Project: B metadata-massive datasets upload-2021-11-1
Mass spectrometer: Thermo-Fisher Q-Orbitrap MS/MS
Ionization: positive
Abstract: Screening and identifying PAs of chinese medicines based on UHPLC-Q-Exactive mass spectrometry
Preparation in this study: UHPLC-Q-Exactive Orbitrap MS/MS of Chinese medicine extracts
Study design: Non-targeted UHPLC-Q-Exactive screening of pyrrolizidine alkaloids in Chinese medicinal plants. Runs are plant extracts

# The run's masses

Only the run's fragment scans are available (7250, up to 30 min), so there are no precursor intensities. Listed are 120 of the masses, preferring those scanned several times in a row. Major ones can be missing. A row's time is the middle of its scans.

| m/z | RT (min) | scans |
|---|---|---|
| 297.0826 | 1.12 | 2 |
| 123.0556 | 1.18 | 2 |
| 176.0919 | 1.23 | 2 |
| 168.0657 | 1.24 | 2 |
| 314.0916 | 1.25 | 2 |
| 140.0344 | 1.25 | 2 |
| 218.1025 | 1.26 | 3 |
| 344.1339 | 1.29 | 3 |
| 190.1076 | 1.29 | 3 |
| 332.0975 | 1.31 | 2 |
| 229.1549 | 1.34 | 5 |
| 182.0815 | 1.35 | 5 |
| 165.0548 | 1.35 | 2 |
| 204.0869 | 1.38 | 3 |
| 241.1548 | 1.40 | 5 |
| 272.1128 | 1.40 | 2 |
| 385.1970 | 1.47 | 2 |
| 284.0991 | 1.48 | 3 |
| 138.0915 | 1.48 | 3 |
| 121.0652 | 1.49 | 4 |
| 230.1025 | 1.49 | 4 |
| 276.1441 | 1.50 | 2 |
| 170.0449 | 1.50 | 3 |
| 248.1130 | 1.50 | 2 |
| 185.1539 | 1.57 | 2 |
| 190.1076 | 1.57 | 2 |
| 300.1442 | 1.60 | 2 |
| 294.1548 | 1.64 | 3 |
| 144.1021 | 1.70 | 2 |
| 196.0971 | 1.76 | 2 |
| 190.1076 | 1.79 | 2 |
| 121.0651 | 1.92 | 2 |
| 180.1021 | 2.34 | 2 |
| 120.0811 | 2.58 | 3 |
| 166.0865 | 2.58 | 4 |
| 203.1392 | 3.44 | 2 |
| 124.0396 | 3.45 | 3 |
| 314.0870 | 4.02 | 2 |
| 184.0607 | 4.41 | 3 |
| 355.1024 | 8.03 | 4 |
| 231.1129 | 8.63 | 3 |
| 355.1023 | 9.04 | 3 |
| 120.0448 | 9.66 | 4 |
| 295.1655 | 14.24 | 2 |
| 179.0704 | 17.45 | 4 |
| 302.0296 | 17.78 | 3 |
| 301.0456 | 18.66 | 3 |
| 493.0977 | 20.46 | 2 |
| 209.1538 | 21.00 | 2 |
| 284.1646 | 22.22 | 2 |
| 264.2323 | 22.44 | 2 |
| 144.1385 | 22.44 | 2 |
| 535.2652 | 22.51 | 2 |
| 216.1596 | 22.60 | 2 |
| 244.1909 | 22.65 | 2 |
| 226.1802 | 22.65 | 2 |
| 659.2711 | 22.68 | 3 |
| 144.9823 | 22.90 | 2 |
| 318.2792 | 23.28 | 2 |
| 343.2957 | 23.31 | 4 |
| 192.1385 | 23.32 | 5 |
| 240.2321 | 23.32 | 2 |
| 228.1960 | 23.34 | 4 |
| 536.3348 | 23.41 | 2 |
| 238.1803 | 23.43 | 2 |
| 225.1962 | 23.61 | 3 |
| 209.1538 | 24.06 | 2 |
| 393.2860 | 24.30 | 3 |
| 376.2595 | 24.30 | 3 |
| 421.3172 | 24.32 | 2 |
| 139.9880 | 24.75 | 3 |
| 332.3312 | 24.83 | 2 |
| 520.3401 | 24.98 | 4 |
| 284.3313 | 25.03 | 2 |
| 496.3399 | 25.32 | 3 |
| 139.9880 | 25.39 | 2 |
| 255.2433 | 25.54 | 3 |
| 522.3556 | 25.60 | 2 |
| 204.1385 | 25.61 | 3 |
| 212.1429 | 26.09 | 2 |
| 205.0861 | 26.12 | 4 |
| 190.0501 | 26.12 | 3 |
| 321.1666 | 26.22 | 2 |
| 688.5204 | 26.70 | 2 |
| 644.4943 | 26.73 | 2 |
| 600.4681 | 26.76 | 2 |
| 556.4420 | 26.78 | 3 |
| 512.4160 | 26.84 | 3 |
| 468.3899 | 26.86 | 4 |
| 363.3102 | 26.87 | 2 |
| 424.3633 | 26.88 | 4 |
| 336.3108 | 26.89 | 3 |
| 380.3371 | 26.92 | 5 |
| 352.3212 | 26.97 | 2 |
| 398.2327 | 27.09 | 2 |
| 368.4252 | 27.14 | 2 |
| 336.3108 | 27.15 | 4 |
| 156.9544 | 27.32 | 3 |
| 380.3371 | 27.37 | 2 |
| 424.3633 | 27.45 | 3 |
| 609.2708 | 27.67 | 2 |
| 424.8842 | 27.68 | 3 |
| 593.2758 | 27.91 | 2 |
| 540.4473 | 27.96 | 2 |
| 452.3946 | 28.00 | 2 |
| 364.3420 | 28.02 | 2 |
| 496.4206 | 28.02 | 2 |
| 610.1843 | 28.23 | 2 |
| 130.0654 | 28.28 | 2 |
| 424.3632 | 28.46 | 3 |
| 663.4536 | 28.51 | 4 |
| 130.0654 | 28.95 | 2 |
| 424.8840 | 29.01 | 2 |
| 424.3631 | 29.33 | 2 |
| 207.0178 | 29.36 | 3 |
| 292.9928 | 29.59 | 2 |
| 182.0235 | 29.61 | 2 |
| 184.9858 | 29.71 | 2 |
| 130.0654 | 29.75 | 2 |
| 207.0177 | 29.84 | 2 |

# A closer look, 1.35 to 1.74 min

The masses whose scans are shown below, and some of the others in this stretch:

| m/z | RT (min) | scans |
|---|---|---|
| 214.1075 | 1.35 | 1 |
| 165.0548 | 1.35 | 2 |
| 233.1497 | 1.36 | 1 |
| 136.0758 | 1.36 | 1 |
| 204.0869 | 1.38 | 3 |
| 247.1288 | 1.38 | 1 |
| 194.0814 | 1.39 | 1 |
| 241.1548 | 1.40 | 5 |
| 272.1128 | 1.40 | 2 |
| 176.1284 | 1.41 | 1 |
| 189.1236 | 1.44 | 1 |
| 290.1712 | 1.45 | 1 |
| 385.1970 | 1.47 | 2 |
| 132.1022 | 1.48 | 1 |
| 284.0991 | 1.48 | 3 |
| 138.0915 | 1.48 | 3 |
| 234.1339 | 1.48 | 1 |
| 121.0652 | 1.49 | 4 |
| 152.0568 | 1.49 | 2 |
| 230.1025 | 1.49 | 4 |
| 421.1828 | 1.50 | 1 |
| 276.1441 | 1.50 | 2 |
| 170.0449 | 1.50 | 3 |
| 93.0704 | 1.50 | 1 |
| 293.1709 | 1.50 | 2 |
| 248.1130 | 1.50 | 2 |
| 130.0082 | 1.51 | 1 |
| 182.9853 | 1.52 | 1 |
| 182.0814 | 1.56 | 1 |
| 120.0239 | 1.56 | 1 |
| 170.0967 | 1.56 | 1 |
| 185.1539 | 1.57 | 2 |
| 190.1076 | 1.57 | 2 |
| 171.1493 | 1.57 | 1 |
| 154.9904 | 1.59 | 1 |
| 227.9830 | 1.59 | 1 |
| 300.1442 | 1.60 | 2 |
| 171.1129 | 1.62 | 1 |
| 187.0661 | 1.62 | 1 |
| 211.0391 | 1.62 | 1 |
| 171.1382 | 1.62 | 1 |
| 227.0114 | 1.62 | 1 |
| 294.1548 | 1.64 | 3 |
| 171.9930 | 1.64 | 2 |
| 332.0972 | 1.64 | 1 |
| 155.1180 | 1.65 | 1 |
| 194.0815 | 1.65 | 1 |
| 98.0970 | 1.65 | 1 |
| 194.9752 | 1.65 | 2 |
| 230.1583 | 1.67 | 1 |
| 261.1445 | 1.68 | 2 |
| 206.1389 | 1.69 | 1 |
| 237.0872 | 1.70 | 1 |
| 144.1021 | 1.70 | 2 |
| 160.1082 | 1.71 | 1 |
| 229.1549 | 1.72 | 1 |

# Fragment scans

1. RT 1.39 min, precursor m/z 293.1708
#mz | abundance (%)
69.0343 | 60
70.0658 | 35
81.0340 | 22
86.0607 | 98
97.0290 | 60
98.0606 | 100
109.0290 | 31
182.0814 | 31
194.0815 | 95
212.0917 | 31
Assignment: Ion formula probably C12H25N2O6+. This ion alone may not settle the call. Estimated probability 0.84.
Peak formulas, by exact mass: m/z 69.0343 C4H5O+; m/z 70.0658 C4H8N+; m/z 81.0340 C5H5O+; m/z 86.0607 C4H8NO+; m/z 97.0290 C5H5O2+; m/z 98.0606 C5H8NO+ (loss of C7H17NO5); m/z 109.0290 C6H5O2+; m/z 182.0814 C9H12NO3+; m/z 194.0815 C10H12NO3+; m/z 212.0917 C10H14NO4+

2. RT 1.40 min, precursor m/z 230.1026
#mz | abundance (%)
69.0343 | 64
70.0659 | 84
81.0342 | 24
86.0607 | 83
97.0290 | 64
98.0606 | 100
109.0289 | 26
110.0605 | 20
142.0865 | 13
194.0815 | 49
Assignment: Ion formula C10H16NO5+; adduct and structure open. Estimated probability 1.00.
Peak formulas, by exact mass: m/z 69.0343 C4H5O+ (loss of C6H11NO4); m/z 70.0659 C4H8N+ (loss of C6H8O5); m/z 81.0342 C5H5O+ (loss of C5H11NO4); m/z 86.0607 C4H8NO+ (loss of C6H8O4); m/z 97.0290 C5H5O2+ (loss of C5H11NO3); m/z 98.0606 C5H8NO+ (loss of C5H8O4); m/z 109.0289 C6H5O2+ (loss of C4H11NO3); m/z 110.0605 C6H8NO+ (loss of C4H8O4); m/z 142.0865 C7H12NO2+ (loss of C3H4O3); m/z 194.0815 C10H12NO3+ (loss of 2 H2O)
Ranked candidates for C10H17NO6 [M+H-H2O]+: 0.21 1-[(2,3,4,5-tetrahydroxyoxan-2-yl)methyl]pyrrolidin-2-one, O=C1CCCN1CC1(O)OCC(O)C(O)C1O; 0.08 O=C1CCCN1CC1(O)OC(CO)C(O)C1O (in silico); 0.71 other

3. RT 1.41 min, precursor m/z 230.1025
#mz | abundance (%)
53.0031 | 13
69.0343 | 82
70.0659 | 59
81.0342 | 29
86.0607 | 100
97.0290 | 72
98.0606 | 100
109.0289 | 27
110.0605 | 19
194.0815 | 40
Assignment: Ion formula C10H16NO5+; adduct and structure open. Estimated probability 1.00.
Peak formulas, by exact mass: m/z 53.0031 C3HO+ (loss of C7H15NO4); m/z 69.0343 C4H5O+ (loss of C6H11NO4); m/z 70.0659 C4H8N+ (loss of C6H8O5); m/z 81.0342 C5H5O+ (loss of C5H11NO4); m/z 86.0607 C4H8NO+ (loss of C6H8O4); m/z 97.0290 C5H5O2+ (loss of C5H11NO3); m/z 98.0606 C5H8NO+ (loss of C5H8O4); m/z 109.0289 C6H5O2+ (loss of C4H11NO3); m/z 110.0605 C6H8NO+ (loss of C4H8O4); m/z 194.0815 C10H12NO3+ (loss of 2 H2O)
Ranked candidates for C10H17NO6 [M+H-H2O]+: 0.21 1-[(2,3,4,5-tetrahydroxyoxan-2-yl)methyl]pyrrolidin-2-one, O=C1CCCN1CC1(O)OCC(O)C(O)C1O; 0.08 O=C1CCCN1CC1(O)OC(CO)C(O)C1O (in silico); 0.71 other

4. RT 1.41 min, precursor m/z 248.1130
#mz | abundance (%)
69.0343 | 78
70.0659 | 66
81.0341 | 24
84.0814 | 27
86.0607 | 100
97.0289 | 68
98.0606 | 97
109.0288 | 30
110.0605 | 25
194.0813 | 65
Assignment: C10H18NO6+; most likely C10H17NO6 as [M+H]+. No structure assigned. Estimated probability 0.88.
Peak formulas, by exact mass: m/z 69.0343 C4H5O+ (loss of C6H13NO5); m/z 70.0659 C4H8N+ (loss of C6H10O6); m/z 81.0341 C5H5O+ (loss of C5H13NO5); m/z 84.0814 C5H10N+ (loss of C5H8O6); m/z 86.0607 C4H8NO+ (loss of C6H10O5); m/z 97.0289 C5H5O2+ (loss of C5H13NO4); m/z 98.0606 C5H8NO+ (loss of C5H10O5); m/z 109.0288 C6H5O2+; m/z 110.0605 C6H8NO+ (loss of C4H10O5); m/z 194.0813 C10H12NO3+ (loss of 3 H2O)

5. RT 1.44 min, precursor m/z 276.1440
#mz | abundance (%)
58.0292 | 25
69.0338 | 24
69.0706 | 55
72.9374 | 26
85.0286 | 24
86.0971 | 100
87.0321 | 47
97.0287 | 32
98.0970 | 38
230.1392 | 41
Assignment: Ion formula C12H22NO6+; adduct and structure open. Estimated probability 0.98.
Peak formulas, by exact mass: m/z 58.0292 C2H4NO+; m/z 69.0338 C4H5O+; m/z 69.0706 C5H9+; m/z 85.0286 C4H5O2+ (loss of C8H17NO4); m/z 86.0971 C5H12N+ (loss of C7H10O6); m/z 97.0287 C5H5O2+ (loss of C7H17NO4); m/z 98.0970 C6H12N+ (loss of C6H10O6); m/z 230.1392 C11H20NO4+ (loss of CH2O2)

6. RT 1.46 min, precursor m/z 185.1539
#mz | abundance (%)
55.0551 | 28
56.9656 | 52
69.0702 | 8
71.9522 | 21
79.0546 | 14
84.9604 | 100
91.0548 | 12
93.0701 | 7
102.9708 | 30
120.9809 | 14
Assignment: C11H21O2+; most likely C11H20O2 as [M+H]+. No structure assigned. Some main peaks are unassigned, so the spectrum may be mixed.

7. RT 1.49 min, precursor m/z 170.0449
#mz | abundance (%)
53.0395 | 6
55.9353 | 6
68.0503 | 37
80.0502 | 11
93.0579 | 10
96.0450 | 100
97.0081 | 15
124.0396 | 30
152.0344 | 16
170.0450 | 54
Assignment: C7H8NO4+; most likely C7H7NO4 as [M+H]+. No structure assigned. Estimated probability 0.93.
Peak formulas, by exact mass: m/z 53.0395 C4H5+ (loss of C3H3NO4); m/z 68.0503 C4H6N+ (loss of C3H2O4); m/z 80.0502 C5H6N+ (loss of C2H2O4); m/z 96.0450 C5H6NO+ (loss of C2H2O3); m/z 124.0396 C6H6NO2+ (loss of CH2O2); m/z 152.0344 C7H6NO3+ (loss of H2O); m/z 170.0450 precursor
Ranked candidates for C7H7NO4 [M+H]+: 0.08 4-amino-2,5-dihydroxybenzoic acid, Nc1cc(O)c(C(=O)O)cc1O; 0.06 5-amino-2,3-dihydroxybenzoic acid, Nc1cc(O)c(O)c(C(=O)O)c1; 0.86 other

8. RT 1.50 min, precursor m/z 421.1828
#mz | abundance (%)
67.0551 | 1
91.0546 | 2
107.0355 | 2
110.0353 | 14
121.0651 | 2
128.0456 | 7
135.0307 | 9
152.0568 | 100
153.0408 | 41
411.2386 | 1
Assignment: By mass alone: 135.0307 C5H3N4O+, 110.0353 C4H4N3O+. Ranked ion formulas (unconfirmed): C18H25N6O6+, score 0.21. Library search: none.

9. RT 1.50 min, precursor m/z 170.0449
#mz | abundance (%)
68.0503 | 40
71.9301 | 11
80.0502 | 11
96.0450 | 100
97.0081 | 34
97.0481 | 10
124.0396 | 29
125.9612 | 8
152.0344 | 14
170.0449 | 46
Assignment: C7H8NO4+; most likely C7H7NO4 as [M+H]+. No structure assigned. Estimated probability 0.93.
Peak formulas, by exact mass: m/z 68.0503 C4H6N+ (loss of C3H2O4); m/z 80.0502 C5H6N+ (loss of C2H2O4); m/z 96.0450 C5H6NO+ (loss of C2H2O3); m/z 124.0396 C6H6NO2+ (loss of CH2O2); m/z 152.0344 C7H6NO3+ (loss of H2O); m/z 170.0449 precursor
Ranked candidates for C7H7NO4 [M+H]+: 0.08 4-amino-2,5-dihydroxybenzoic acid, Nc1cc(O)c(C(=O)O)cc1O; 0.06 5-amino-2,3-dihydroxybenzoic acid, Nc1cc(O)c(O)c(C(=O)O)c1; 0.86 other

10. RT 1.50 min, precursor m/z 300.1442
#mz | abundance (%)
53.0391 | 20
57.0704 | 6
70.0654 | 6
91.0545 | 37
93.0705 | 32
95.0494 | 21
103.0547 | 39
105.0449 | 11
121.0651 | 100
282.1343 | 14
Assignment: Ion formula C14H22NO6+; adduct and structure open. Estimated probability 1.00.
Peak formulas, by exact mass: m/z 53.0391 C4H5+; m/z 57.0704 C4H9+; m/z 91.0545 C7H7+; m/z 93.0705 C7H9+; m/z 95.0494 C6H7O+; m/z 103.0547 C8H7+ (loss of C6H15NO6); m/z 121.0651 C8H9O+ (loss of C6H13NO5); m/z 282.1343 C14H20NO5+ (loss of H2O)

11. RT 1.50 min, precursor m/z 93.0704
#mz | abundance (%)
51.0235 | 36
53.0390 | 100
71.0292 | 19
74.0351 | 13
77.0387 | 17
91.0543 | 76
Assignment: Precursor loses C3H6 to 51.0235. By mass alone: 91.0543 C7H7+, 77.0387 C6H5+, 53.0390 C4H5+, 51.0235 C4H3+. No formula scored well. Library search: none.

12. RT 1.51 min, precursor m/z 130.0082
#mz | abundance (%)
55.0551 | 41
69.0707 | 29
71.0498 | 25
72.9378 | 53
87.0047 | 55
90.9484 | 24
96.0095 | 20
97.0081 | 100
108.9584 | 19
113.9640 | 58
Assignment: No formula scored well. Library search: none.

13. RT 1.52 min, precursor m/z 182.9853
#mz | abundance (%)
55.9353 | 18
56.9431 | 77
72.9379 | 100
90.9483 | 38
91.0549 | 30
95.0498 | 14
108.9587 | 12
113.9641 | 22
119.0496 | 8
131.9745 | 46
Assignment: Likely iron adduct ion: FeC5H7N2O2+. Estimated probability 0.91.

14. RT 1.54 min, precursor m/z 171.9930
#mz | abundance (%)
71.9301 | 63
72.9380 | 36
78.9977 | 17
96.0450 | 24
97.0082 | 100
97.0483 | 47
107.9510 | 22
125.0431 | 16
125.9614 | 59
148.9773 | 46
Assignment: No formula scored well. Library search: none.

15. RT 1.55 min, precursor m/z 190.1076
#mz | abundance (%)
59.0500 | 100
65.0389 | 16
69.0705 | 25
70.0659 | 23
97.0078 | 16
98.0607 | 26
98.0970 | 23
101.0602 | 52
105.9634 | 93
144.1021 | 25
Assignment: Ion formula C8H16NO4+; adduct and structure open. Estimated probability 1.00.
Peak formulas, by exact mass: m/z 59.0500 C3H7O+ (loss of C5H9NO3); m/z 65.0389 C5H5+; m/z 69.0705 C5H9+ (loss of C3H7NO4); m/z 70.0659 C4H8N+ (loss of C4H8O4); m/z 98.0607 C5H8NO+ (loss of C3H8O3); m/z 98.0970 C6H12N+ (loss of C2H4O4); m/z 101.0602 C5H9O2+ (loss of C3H7NO2); m/z 144.1021 C7H14NO2+ (loss of CH2O2)

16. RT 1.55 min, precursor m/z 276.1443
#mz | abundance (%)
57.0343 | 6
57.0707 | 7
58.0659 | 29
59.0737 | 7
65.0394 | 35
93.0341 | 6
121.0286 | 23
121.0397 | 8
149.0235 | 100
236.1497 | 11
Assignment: Ion formula probably C12H22NO6+. Estimated probability 0.51.
Peak formulas, by exact mass: m/z 57.0343 C3H5O+; m/z 57.0707 C4H9+; m/z 58.0659 C3H8N+; m/z 65.0394 C5H5+; m/z 93.0341 C6H5O+; m/z 121.0286 C7H5O2+; m/z 149.0235 C8H5O3+

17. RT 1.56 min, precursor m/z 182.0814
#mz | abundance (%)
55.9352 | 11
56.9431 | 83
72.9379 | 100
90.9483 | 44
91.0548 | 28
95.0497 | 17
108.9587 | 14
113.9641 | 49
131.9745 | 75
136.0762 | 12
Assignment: Ion formula probably C9H12NO3+. Some main peaks are unassigned, so the spectrum may be mixed.

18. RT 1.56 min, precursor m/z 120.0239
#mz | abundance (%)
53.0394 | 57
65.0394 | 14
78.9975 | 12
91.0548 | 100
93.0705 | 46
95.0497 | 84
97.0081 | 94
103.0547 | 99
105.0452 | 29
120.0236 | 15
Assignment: No formula scored well. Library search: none.

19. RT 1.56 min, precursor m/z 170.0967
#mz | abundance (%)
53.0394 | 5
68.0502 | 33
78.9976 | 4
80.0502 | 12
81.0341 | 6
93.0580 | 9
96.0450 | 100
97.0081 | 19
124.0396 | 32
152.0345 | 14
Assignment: Ion formula C12H12N+; adduct and structure open. This scan alone may not settle the call. Some main peaks are unassigned, so the spectrum may be mixed.

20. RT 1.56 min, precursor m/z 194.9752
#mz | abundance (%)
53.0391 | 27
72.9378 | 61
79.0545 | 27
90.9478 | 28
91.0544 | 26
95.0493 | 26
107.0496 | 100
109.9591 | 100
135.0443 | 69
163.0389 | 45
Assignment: No formula scored well. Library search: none.

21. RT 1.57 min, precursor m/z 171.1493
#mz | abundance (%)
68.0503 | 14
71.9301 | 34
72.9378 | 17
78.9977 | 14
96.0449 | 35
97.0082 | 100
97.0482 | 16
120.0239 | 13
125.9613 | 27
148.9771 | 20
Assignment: Ion formula probably C9H19N2O+. This spectrum alone may not be enough to confirm it. Some main peaks are unassigned, so the spectrum may be mixed.

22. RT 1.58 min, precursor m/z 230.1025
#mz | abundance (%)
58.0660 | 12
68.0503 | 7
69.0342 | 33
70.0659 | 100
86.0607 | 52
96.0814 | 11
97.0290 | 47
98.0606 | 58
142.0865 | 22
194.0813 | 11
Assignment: Comes out with scan 4, and the two masses fit one molecule, C10H17NO6, as [M+H]+ there and [M+H-H2O]+ here. So this ion is probably C10H16NO5+.
Peak formulas, by exact mass: m/z 58.0660 C3H8N+ (loss of C7H8O5); m/z 68.0503 C4H6N+ (loss of C6H10O5); m/z 69.0342 C4H5O+ (loss of C6H11NO4); m/z 70.0659 C4H8N+ (loss of C6H8O5); m/z 86.0607 C4H8NO+ (loss of C6H8O4); m/z 96.0814 C6H10N+ (loss of C4H6O5); m/z 97.0290 C5H5O2+ (loss of C5H11NO3); m/z 98.0606 C5H8NO+ (loss of C5H8O4); m/z 142.0865 C7H12NO2+ (loss of C3H4O3); m/z 194.0813 C10H12NO3+ (loss of 2 H2O)

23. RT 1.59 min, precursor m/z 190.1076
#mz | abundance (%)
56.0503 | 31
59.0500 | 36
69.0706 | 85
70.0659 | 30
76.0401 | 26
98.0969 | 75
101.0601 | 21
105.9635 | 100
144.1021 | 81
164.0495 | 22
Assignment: Ion formula C8H16NO4+; adduct and structure open. Estimated probability 1.00. Likely class: Carboxylic acids and derivatives.
Peak formulas, by exact mass: m/z 56.0503 C3H6N+ (loss of C5H10O4); m/z 59.0500 C3H7O+ (loss of C5H9NO3); m/z 69.0706 C5H9+ (loss of C3H7NO4); m/z 70.0659 C4H8N+ (loss of C4H8O4); m/z 76.0401 C2H6NO2+ (loss of C6H10O2); m/z 98.0969 C6H12N+ (loss of C2H4O4); m/z 101.0601 C5H9O2+ (loss of C3H7NO2); m/z 144.1021 C7H14NO2+ (loss of CH2O2)

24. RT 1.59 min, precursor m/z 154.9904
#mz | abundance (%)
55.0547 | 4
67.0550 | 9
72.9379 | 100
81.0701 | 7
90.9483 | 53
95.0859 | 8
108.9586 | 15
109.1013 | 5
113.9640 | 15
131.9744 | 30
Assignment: Likely iron adduct ion: FeC4H7N2O+. Estimated probability 0.97.

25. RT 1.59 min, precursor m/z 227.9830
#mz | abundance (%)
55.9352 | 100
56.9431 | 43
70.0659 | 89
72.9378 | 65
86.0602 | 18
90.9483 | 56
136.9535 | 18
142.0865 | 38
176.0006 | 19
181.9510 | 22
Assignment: Likely inorganic or metal-containing ion. Estimated probability 0.80.

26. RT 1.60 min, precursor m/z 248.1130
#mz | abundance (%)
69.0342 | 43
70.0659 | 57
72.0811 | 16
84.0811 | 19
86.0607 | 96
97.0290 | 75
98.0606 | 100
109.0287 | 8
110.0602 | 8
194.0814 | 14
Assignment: C10H18NO6+; most likely C10H17NO6 as [M+H]+. No structure assigned. Estimated probability 0.89.
Peak formulas, by exact mass: m/z 69.0342 C4H5O+ (loss of C6H13NO5); m/z 70.0659 C4H8N+ (loss of C6H10O6); m/z 72.0811 C4H10N+ (loss of C6H8O6); m/z 84.0811 C5H10N+ (loss of C5H8O6); m/z 86.0607 C4H8NO+ (loss of C6H10O5); m/z 97.0290 C5H5O2+ (loss of C5H13NO4); m/z 98.0606 C5H8NO+ (loss of C5H10O5); m/z 109.0287 C6H5O2+; m/z 110.0602 C6H8NO+ (loss of C4H10O5); m/z 194.0814 C10H12NO3+ (loss of 3 H2O)

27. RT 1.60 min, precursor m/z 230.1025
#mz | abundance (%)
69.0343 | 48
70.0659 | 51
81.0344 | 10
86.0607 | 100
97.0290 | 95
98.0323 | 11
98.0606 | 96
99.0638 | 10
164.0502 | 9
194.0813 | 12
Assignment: Elutes with scan 4, and together they fit one molecule, C10H17NO6, as [M+H]+ there and [M+H-H2O]+ here. The ion is then C10H16NO5+.
Peak formulas, by exact mass: m/z 69.0343 C4H5O+ (loss of C6H11NO4); m/z 70.0659 C4H8N+ (loss of C6H8O5); m/z 81.0344 C5H5O+ (loss of C5H11NO4); m/z 86.0607 C4H8NO+ (loss of C6H8O4); m/z 97.0290 C5H5O2+ (loss of C5H11NO3); m/z 98.0606 C5H8NO+ (loss of C5H8O4); m/z 194.0813 C10H12NO3+ (loss of 2 H2O)
Ranked candidates for C10H17NO6 [M+H-H2O]+: 0.21 1-[(2,3,4,5-tetrahydroxyoxan-2-yl)methyl]pyrrolidin-2-one, O=C1CCCN1CC1(O)OCC(O)C(O)C1O; 0.08 O=C1CCCN1CC1(O)OC(CO)C(O)C1O (in silico); 0.71 other

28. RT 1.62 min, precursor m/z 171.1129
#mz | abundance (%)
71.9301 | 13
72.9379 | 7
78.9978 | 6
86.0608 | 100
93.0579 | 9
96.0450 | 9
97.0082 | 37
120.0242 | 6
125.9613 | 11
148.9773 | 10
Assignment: Ion formula C8H15N2O2+; adduct and structure open. Estimated probability 0.91.
Peak formulas, by exact mass: m/z 86.0608 C4H8NO+ (loss of C4H7NO); m/z 96.0450 C5H6NO+ (loss of C3H9NO)

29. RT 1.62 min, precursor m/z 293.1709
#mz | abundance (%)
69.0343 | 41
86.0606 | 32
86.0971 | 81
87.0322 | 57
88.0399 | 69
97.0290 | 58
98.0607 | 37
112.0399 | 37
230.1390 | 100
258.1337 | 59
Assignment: Ion formula C12H25N2O6+; adduct and structure open. Estimated probability 0.95.
Peak formulas, by exact mass: m/z 69.0343 C4H5O+; m/z 86.0606 C4H8NO+; m/z 86.0971 C5H12N+; m/z 88.0399 C3H6NO2+; m/z 97.0290 C5H5O2+; m/z 98.0607 C5H8NO+ (loss of C7H17NO5); m/z 112.0399 C5H6NO2+; m/z 230.1390 C11H20NO4+ (loss of CH5NO2); m/z 258.1337 C12H20NO5+ (loss of H2O + NH3)

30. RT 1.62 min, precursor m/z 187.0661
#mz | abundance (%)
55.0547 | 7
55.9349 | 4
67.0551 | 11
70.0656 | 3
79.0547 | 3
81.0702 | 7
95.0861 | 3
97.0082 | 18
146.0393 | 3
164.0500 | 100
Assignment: No formula scored well. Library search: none.

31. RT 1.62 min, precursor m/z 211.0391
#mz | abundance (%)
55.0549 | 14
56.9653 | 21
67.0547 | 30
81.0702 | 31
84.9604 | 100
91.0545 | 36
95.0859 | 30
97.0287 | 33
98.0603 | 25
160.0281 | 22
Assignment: By mass alone: 67.0547 C5H7+. No formula scored well. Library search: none.

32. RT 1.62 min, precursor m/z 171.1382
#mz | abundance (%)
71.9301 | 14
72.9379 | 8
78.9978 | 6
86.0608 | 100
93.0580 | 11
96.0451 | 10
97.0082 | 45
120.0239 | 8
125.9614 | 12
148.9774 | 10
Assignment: Ion formula probably C10H19O2+. Some main peaks are unassigned, so the spectrum may be mixed.

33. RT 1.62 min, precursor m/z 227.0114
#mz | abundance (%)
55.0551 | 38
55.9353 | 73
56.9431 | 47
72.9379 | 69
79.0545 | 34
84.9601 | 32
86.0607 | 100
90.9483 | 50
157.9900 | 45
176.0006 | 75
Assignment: Likely iron adduct ion: FeC7H11N2O3+. Estimated probability 0.69.

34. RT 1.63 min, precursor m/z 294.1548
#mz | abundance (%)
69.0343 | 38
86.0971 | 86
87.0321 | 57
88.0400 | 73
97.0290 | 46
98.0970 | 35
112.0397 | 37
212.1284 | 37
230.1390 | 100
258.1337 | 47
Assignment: C12H24NO7+; most likely C12H23NO7 as [M+H]+. No structure assigned. Estimated probability 0.95.
Peak formulas, by exact mass: m/z 69.0343 C4H5O+; m/z 86.0971 C5H12N+; m/z 88.0400 C3H6NO2+; m/z 97.0290 C5H5O2+; m/z 98.0970 C6H12N+ (loss of C6H12O7); m/z 112.0397 C5H6NO2+; m/z 212.1284 C11H18NO3+; m/z 230.1390 C11H20NO4+ (loss of CH2O2 + H2O); m/z 258.1337 C12H20NO5+ (loss of 2 H2O)
Ranked candidates for C12H23NO7 [M+H]+: 0.15 CC(C)CC(NC(C=O)C(O)C(O)C(O)CO)C(=O)O; 0.05 CCC(C)C(NC(C=O)C(O)C(O)C(O)CO)C(=O)O (in silico); 0.80 other

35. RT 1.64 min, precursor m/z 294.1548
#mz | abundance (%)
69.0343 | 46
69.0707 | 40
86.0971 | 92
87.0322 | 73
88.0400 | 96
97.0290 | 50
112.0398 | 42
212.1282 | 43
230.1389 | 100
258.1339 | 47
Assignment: C12H24NO7+; most likely C12H23NO7 as [M+H]+. No structure assigned. Estimated probability 0.95.
Peak formulas, by exact mass: m/z 69.0343 C4H5O+; m/z 69.0707 C5H9+; m/z 86.0971 C5H12N+; m/z 88.0400 C3H6NO2+; m/z 97.0290 C5H5O2+; m/z 112.0398 C5H6NO2+; m/z 212.1282 C11H18NO3+; m/z 230.1389 C11H20NO4+ (loss of CH2O2 + H2O); m/z 258.1339 C12H20NO5+ (loss of 2 H2O)
Ranked candidates for C12H23NO7 [M+H]+: 0.15 CC(C)CC(NC(C=O)C(O)C(O)C(O)CO)C(=O)O; 0.05 CCC(C)C(NC(C=O)C(O)C(O)C(O)CO)C(=O)O (in silico); 0.80 other

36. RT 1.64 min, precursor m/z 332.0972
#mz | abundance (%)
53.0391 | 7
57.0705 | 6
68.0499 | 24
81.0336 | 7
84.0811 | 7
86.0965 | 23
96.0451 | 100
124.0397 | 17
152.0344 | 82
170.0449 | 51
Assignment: C13H18NO9+; most likely C13H17NO9 as [M+H]+. No structure assigned. Estimated probability 0.94.
Peak formulas, by exact mass: m/z 53.0391 C4H5+; m/z 57.0705 C4H9+; m/z 68.0499 C4H6N+; m/z 81.0336 C5H5O+; m/z 84.0811 C5H10N+; m/z 86.0965 C5H12N+; m/z 96.0451 C5H6NO+; m/z 124.0397 C6H6NO2+; m/z 152.0344 C7H6NO3+ (loss of C6H12O6); m/z 170.0449 C7H8NO4+ (loss of C6H10O5)

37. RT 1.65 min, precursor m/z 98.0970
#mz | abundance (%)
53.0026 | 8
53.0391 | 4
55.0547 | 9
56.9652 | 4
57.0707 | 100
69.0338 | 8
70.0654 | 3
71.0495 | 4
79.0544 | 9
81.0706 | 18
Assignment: Ion formula C6H12N+; adduct and structure open. Estimated probability 0.91.
Peak formulas, by exact mass: m/z 53.0391 C4H5+ (loss of C2H7N); m/z 55.0547 C4H7+ (loss of C2H5N); m/z 57.0707 C4H9+ (loss of C2H3N); m/z 81.0706 C6H9+ (loss of NH3)

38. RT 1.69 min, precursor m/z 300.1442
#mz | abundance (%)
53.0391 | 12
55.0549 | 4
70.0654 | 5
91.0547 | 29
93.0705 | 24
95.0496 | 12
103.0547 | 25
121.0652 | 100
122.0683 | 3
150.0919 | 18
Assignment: Ion formula C14H22NO6+; adduct and structure open. Estimated probability 1.00.
Peak formulas, by exact mass: m/z 53.0391 C4H5+; m/z 91.0547 C7H7+; m/z 93.0705 C7H9+; m/z 95.0496 C6H7O+; m/z 103.0547 C8H7+ (loss of C6H15NO6); m/z 121.0652 C8H9O+ (loss of C6H13NO5); m/z 150.0919 C9H12NO+ (loss of C5H10O5)

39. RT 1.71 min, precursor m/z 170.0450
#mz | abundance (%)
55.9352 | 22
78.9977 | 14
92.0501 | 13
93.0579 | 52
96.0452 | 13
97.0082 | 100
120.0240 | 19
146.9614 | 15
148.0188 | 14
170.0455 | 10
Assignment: Ion formula probably C7H8NO4+. This spectrum alone may not be enough to confirm it. Some main peaks are unassigned, so the spectrum may be mixed.

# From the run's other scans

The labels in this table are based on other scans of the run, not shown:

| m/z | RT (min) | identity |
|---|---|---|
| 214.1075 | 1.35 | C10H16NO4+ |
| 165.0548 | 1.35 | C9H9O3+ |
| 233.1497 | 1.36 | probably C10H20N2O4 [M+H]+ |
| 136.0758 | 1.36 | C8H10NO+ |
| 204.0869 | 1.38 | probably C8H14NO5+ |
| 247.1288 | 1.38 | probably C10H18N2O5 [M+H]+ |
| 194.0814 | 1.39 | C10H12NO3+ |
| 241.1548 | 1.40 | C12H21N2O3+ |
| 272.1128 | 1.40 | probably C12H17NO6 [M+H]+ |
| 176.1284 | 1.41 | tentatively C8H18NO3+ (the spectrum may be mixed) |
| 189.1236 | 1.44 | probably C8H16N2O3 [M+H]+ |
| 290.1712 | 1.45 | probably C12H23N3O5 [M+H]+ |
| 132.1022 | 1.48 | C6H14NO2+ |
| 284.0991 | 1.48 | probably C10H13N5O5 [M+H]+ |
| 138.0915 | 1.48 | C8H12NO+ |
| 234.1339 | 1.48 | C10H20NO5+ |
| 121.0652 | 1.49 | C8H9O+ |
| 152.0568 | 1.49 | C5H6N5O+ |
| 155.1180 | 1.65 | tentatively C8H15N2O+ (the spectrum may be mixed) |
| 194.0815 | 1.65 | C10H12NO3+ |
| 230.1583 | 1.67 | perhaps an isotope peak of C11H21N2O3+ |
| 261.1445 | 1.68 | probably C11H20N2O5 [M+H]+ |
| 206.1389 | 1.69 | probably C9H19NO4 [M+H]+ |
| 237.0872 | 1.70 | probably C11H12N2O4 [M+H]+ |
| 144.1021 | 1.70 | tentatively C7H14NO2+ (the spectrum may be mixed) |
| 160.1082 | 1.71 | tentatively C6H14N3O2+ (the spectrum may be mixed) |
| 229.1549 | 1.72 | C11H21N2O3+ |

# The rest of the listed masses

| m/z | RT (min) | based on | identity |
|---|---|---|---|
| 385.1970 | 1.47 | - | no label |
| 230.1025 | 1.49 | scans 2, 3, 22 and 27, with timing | probably [M+H-H2O]+ of the molecule that gives 248.1130 (C10H17NO6) |
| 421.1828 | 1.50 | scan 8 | no label |
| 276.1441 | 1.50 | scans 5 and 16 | C12H22NO6+ |
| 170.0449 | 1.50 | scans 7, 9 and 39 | probably C7H7NO4 [M+H]+ |
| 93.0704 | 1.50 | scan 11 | no label |
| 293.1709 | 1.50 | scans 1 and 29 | tentatively C12H25N2O6+ |
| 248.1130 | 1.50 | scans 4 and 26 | probably C10H17NO6 [M+H]+ |
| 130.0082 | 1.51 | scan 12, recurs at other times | no label (perhaps background, or a peak's tail) |
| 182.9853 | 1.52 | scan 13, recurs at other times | probably an iron adduct ion (perhaps background, or a peak's tail) |
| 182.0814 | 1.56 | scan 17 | tentatively C9H12NO3+ (the spectrum may be mixed) |
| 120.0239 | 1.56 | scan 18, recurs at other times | no label (perhaps background, or a peak's tail) |
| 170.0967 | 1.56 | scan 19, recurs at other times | probably C12H12N+ (the spectrum may be mixed) (perhaps background, or a peak's tail) |
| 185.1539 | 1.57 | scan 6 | probably C11H20O2 [M+H]+ (the spectrum may be mixed) |
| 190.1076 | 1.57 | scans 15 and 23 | C8H16NO4+ |
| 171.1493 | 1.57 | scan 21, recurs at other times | tentatively C9H19N2O+ (the spectrum may be mixed) (perhaps background, or a peak's tail) |
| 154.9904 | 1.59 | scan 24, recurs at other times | probably an iron adduct ion (perhaps background, or a peak's tail) |
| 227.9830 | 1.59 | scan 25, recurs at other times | probably an inorganic or metal-containing ion (perhaps background, or a peak's tail) |
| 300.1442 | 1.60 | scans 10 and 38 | C14H22NO6+ |
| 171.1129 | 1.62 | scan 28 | C8H15N2O2+ |
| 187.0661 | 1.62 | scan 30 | no label |
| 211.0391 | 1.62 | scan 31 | no label |
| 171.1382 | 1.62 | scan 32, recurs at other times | tentatively C10H19O2+ (the spectrum may be mixed) (perhaps background, or a peak's tail) |
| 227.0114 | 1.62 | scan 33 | probably an iron adduct ion |
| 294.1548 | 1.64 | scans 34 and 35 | probably C12H23NO7 [M+H]+ |
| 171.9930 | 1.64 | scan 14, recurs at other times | no label (perhaps background, or a peak's tail) |
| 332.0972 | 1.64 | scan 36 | probably C13H17NO9 [M+H]+ |
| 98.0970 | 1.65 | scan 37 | C6H12N+ |
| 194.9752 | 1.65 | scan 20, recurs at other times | no label (perhaps background, or a peak's tail) |

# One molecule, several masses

- At 1.50 min, 2 masses probably come from one molecule, C10H17NO6: 248.1130 [M+H]+ and 230.1025 [M+H-H2O]+.